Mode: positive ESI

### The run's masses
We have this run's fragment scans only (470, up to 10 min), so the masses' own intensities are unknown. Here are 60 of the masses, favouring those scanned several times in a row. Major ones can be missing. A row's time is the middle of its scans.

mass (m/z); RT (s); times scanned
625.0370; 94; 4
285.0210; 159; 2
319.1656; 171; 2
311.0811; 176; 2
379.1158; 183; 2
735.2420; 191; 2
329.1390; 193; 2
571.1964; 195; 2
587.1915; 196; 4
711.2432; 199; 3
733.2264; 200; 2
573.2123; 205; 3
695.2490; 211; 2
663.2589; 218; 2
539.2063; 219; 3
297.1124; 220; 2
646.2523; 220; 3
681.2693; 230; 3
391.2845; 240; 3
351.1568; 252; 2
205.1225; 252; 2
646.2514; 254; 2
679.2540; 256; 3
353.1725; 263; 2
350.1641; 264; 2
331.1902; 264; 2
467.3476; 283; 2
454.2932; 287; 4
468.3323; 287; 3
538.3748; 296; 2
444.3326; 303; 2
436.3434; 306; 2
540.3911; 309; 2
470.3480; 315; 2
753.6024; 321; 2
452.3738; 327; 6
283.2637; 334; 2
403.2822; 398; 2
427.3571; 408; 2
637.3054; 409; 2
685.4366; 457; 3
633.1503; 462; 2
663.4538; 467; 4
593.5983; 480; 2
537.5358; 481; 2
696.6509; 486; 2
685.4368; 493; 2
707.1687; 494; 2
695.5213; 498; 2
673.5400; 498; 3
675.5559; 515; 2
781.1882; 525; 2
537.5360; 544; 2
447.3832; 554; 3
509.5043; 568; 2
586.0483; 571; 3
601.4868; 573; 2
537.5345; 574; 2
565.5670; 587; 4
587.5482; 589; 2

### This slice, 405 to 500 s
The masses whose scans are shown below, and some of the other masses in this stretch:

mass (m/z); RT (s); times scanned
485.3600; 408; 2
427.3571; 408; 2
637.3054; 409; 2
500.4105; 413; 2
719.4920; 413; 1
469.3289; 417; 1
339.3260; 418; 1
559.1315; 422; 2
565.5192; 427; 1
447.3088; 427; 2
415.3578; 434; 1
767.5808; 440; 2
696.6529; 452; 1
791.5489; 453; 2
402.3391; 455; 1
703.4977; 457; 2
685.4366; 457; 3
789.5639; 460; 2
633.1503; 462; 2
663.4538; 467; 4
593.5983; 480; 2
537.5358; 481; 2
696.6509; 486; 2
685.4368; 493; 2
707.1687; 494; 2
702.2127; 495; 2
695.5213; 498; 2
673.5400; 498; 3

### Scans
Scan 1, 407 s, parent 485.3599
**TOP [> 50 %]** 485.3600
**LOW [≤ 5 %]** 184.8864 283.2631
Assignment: C29H50NaO4+; most likely C29H50O4 as [M+Na]+. No structure assigned. Confidence 0.91. Class: Prenol lipids. This ion alone may not settle the call.
Peaks: 485.3600 C29H50NaO4+ (precursor); 283.2631 C18H35O2+

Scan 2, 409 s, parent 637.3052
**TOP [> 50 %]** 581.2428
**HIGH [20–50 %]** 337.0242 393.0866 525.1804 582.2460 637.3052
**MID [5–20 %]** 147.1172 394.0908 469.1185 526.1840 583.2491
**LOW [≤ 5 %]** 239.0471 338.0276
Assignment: Best ion formula, uncertain: C33H51O8P2+. Confidence 0.58.
Structure candidates for C33H50O8P2 [M+H]+, most likely first: 0.47 CC(C)(C)c1ccc(OP2(=O)OCC3(CO2)COP(=O)(Oc2ccc(C(C)(C)C)cc2C(C)(C)C)OC3)c(C(C)(C)C)c1; 0.53 something else
Peaks: 637.3052 C33H51O8P2+ (precursor); 581.2428 C29H43O8P2+ (C4H8 lost); 525.1804 C25H35O8P2+ (C8H16 lost); 469.1185 C21H27O8P2+ (C12H24 lost); 393.0866 C15H23O8P2+; 337.0242 C11H15O8P2+; 147.1172 C11H15+

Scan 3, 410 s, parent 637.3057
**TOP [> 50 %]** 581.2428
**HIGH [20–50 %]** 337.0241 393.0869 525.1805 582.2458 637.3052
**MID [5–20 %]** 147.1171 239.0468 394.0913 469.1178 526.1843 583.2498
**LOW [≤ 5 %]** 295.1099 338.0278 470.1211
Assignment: Best ion formula, uncertain: C33H51O8P2+. Confidence 0.58.
Structure candidates for C33H50O8P2 [M+H]+, most likely first: 0.47 CC(C)(C)c1ccc(OP2(=O)OCC3(CO2)COP(=O)(Oc2ccc(C(C)(C)C)cc2C(C)(C)C)OC3)c(C(C)(C)C)c1; 0.53 something else
Peaks: 637.3052 C33H51O8P2+ (precursor); 581.2428 C29H43O8P2+ (C4H8 lost); 525.1805 C25H35O8P2+ (C8H16 lost); 469.1178 C21H27O8P2+ (C12H24 lost); 393.0869 C15H23O8P2+; 337.0241 C11H15O8P2+; 239.0468 C11H12O4P+; 147.1171 C11H15+

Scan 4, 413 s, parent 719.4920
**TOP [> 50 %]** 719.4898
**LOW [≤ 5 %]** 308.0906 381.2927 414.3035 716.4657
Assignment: Composition C36H72NaO12+; not identified further. This ion alone may not settle the call.

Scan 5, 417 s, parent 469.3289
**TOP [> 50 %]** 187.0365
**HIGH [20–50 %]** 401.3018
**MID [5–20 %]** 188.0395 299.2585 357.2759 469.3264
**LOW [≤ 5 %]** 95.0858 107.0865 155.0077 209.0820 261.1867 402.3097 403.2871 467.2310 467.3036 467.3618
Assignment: Best ion formula, uncertain: C28H46NaO4+. This scan alone may not settle the call. Confidence 0.73.
Peaks: 469.3264 C28H46NaO4+ (precursor); 401.3018 C24H42NaO3+ (C4H4O lost); 357.2759 C22H38NaO2+ (C6H8O2 lost); 299.2585 C18H35O3+ (C10H11NaO lost); 187.0365 C9H8NaO3+

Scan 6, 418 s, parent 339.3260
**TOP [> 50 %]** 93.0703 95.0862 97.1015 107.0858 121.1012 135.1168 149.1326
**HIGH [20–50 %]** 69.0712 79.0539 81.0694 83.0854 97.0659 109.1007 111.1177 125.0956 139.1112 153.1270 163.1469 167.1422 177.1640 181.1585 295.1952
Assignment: C22H43O2+; most likely C22H42O2 as [M+H]+. No structure assigned. Confidence 0.74.
Peaks: 181.1585 C12H21O+ (C10H22O lost); 177.1640 C13H21+; 153.1270 C10H17O+ (C12H26O lost); 149.1326 C11H17+; 139.1112 C9H15O+; 135.1168 C10H15+; 125.0956 C8H13O+; 121.1012 C9H13+; 111.1177 C8H15+; 109.1007 C8H13+; 107.0858 C8H11+; 97.1015 C7H13+; 97.0659 C6H9O+; 95.0862 C7H11+; 93.0703 C7H9+; 83.0854 C6H11+; 81.0694 C6H9+; 79.0539 C6H7+

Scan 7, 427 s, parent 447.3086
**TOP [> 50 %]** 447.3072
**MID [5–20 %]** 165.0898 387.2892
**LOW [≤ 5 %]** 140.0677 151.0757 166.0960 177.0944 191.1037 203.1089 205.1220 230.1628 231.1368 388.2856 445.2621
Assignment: Best ion formula, uncertain: C25H44NaO5+. This scan alone may not settle the call.

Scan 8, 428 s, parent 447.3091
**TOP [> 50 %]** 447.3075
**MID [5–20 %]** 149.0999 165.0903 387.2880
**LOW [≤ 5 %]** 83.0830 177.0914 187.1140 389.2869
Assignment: Best ion formula, uncertain: C25H44NaO5+. This scan alone may not settle the call. Confidence 0.70.
Peaks: 447.3075 C25H44NaO5+ (precursor); 387.2880 C23H40NaO3+ (C2H4O2 lost); 177.0914 C11H13O2+; 165.0903 C10H13O2+

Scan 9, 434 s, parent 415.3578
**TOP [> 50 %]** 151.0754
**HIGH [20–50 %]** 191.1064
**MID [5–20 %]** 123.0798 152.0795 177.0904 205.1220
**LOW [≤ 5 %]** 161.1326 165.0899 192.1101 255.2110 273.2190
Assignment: C28H47O2+; most likely C28H46O2 as [M+H]+. No structure assigned. Confidence 0.70. Class: Prenol lipids.
Structure candidates for C28H46O2 [M+H]+, most likely first: 0.28 CC(C)=CCCC(C)CCCC(C)CCCC1(C)CCc2cc(O)c(C)c(C)c2O1; 0.13 CC(C)=CCCC(C)CCCC(C)CCCC1(C)CCc2c(C)c(O)cc(C)c2O1; 0.59 something else
Peaks: 205.1220 C13H17O2+; 191.1064 C12H15O2+; 177.0904 C11H13O2+; 151.0754 C9H11O2+; 123.0798 C8H11O+

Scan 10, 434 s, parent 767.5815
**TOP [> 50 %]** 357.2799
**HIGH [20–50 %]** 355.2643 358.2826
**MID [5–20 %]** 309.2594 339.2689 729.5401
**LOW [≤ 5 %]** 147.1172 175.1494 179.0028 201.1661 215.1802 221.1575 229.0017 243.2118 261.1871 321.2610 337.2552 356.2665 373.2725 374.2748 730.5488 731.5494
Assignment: C48H79O7+; most likely C48H78O7 as [M+H]+. No structure assigned. Confidence 0.87. Class: Steroids and steroid derivatives.
Structure candidates for C48H78O7 [M+H]+, most likely first: 0.12 CC(CCC(=O)OC1CCC2(C)C(C1)CC(O)C1C2CCC2(C)C(C(C)CCC(=O)O)CCC12)C1CCC2C3C(O)CC4CC(O)CCC4(C)C3CCC12C; 0.08 CC(CCC(=O)OC1CCC2(C)C(CCC3C2CC(O)C2(C)C(C(C)CCC(=O)O)CCC32)C1)C1CCC2C3CCC4CC(O)CCC4(C)C3CC(O)C12C; 0.03 CC(CCC(=O)O)C1CCC2C3C(O)CC4CC(OC(=O)CCC(C)C5CCC6C7CCC8CC(O)CCC8(C)C7CC(O)C56C)CCC4(C)C3CCC12C; 0.03 CC(CCC(=O)OC1CCC2(C)C(C1)CC(O)C1C2CCC2(C)C(C(C)CCC(=O)O)CCC12)C1CCC2C3CC(O)C4CC(O)CCC4(C)C3CCC12C; 0.03 CC(CCC(=O)OC1CC2CC(O)CCC2(C)C2CCC3(C)C(C(C)CCC(=O)O)CCC3C12)C1CCC2C3C(O)CC4CC(O)CCC4(C)C3CCC12C; 0.71 something else
Peaks: 357.2799 C24H37O2+; 355.2643 C24H35O2+; 339.2689 C24H35O+

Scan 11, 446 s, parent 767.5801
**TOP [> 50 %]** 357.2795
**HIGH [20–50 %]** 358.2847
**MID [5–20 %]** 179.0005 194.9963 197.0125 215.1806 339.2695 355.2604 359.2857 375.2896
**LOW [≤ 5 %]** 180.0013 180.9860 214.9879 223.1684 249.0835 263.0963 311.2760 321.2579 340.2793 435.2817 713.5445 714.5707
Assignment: Best ion formula, uncertain: C48H79O7+. This scan alone may not settle the call. Confidence 0.72.
Peaks: 375.2896 C24H39O3+; 357.2795 C24H37O2+; 339.2695 C24H35O+; 215.1806 C16H23+

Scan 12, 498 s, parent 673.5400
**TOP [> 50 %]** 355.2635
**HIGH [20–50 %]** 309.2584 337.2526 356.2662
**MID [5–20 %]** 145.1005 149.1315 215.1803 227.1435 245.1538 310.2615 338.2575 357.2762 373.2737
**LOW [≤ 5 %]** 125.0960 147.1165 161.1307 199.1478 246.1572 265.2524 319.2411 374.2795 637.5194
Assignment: Level 3: related to *OC1CCC2(C)C(C1)CC(O)C1C2CC(O)C2(C)C(C(C)CCC(=O)O)CCC12 with * = one 12:1 acyl chain, with +C6H12 (+84.0939 Da). So [M+H]+ of C42H72O6. Probably C6H12 more (longer chain); the site is not known. The link is tentative.
Peaks: 637.5194 C42H69O4+ (2 H2O lost); 373.2737 C24H37O3+; 355.2635 C24H35O2+; 337.2526 C24H33O+; 309.2584 C23H33+; 265.2524 C18H33O+; 245.1538 C16H21O2+; 227.1435 C16H19O+; 215.1803 C16H23+; 199.1478 C15H19+; 147.1165 C11H15+; 145.1005 C11H13+

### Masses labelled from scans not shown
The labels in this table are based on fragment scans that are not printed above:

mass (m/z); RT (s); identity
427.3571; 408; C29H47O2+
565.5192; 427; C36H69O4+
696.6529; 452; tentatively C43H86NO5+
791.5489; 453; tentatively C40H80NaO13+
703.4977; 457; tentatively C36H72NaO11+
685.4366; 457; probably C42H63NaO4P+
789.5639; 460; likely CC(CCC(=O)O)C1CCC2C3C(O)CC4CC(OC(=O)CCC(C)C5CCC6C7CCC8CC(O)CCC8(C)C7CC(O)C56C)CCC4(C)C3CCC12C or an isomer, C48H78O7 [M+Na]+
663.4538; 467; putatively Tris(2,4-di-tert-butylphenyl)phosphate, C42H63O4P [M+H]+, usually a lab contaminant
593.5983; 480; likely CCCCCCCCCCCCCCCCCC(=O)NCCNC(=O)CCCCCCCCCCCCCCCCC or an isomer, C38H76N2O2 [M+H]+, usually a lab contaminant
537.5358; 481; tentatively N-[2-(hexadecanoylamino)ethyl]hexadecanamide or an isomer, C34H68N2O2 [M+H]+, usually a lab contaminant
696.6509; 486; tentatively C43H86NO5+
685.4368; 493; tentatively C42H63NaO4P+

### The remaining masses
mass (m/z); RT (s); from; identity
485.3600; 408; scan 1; probably C29H50O4 [M+Na]+
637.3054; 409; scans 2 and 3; tentatively C33H51O8P2+
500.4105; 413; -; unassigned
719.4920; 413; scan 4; probably C36H72NaO12+
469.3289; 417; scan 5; tentatively C28H46NaO4+
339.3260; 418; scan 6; probably C22H42O2 [M+H]+
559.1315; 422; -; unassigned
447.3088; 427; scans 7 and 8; tentatively C25H44NaO5+
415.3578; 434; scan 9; probably C28H46O2 [M+H]+
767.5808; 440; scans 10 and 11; probably C48H78O7 [M+H]+
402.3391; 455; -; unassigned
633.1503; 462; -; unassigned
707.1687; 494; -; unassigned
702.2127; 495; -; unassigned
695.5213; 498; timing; probably [M+Na]+ of the molecule that gives 673.5400 (C42H72O6)
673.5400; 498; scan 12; probably C42H72O6 [M+H]+

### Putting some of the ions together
- At 498 s, 2 masses probably come from one molecule, C42H72O6: 673.5400 [M+H]+ and 695.5213 [M+Na]+.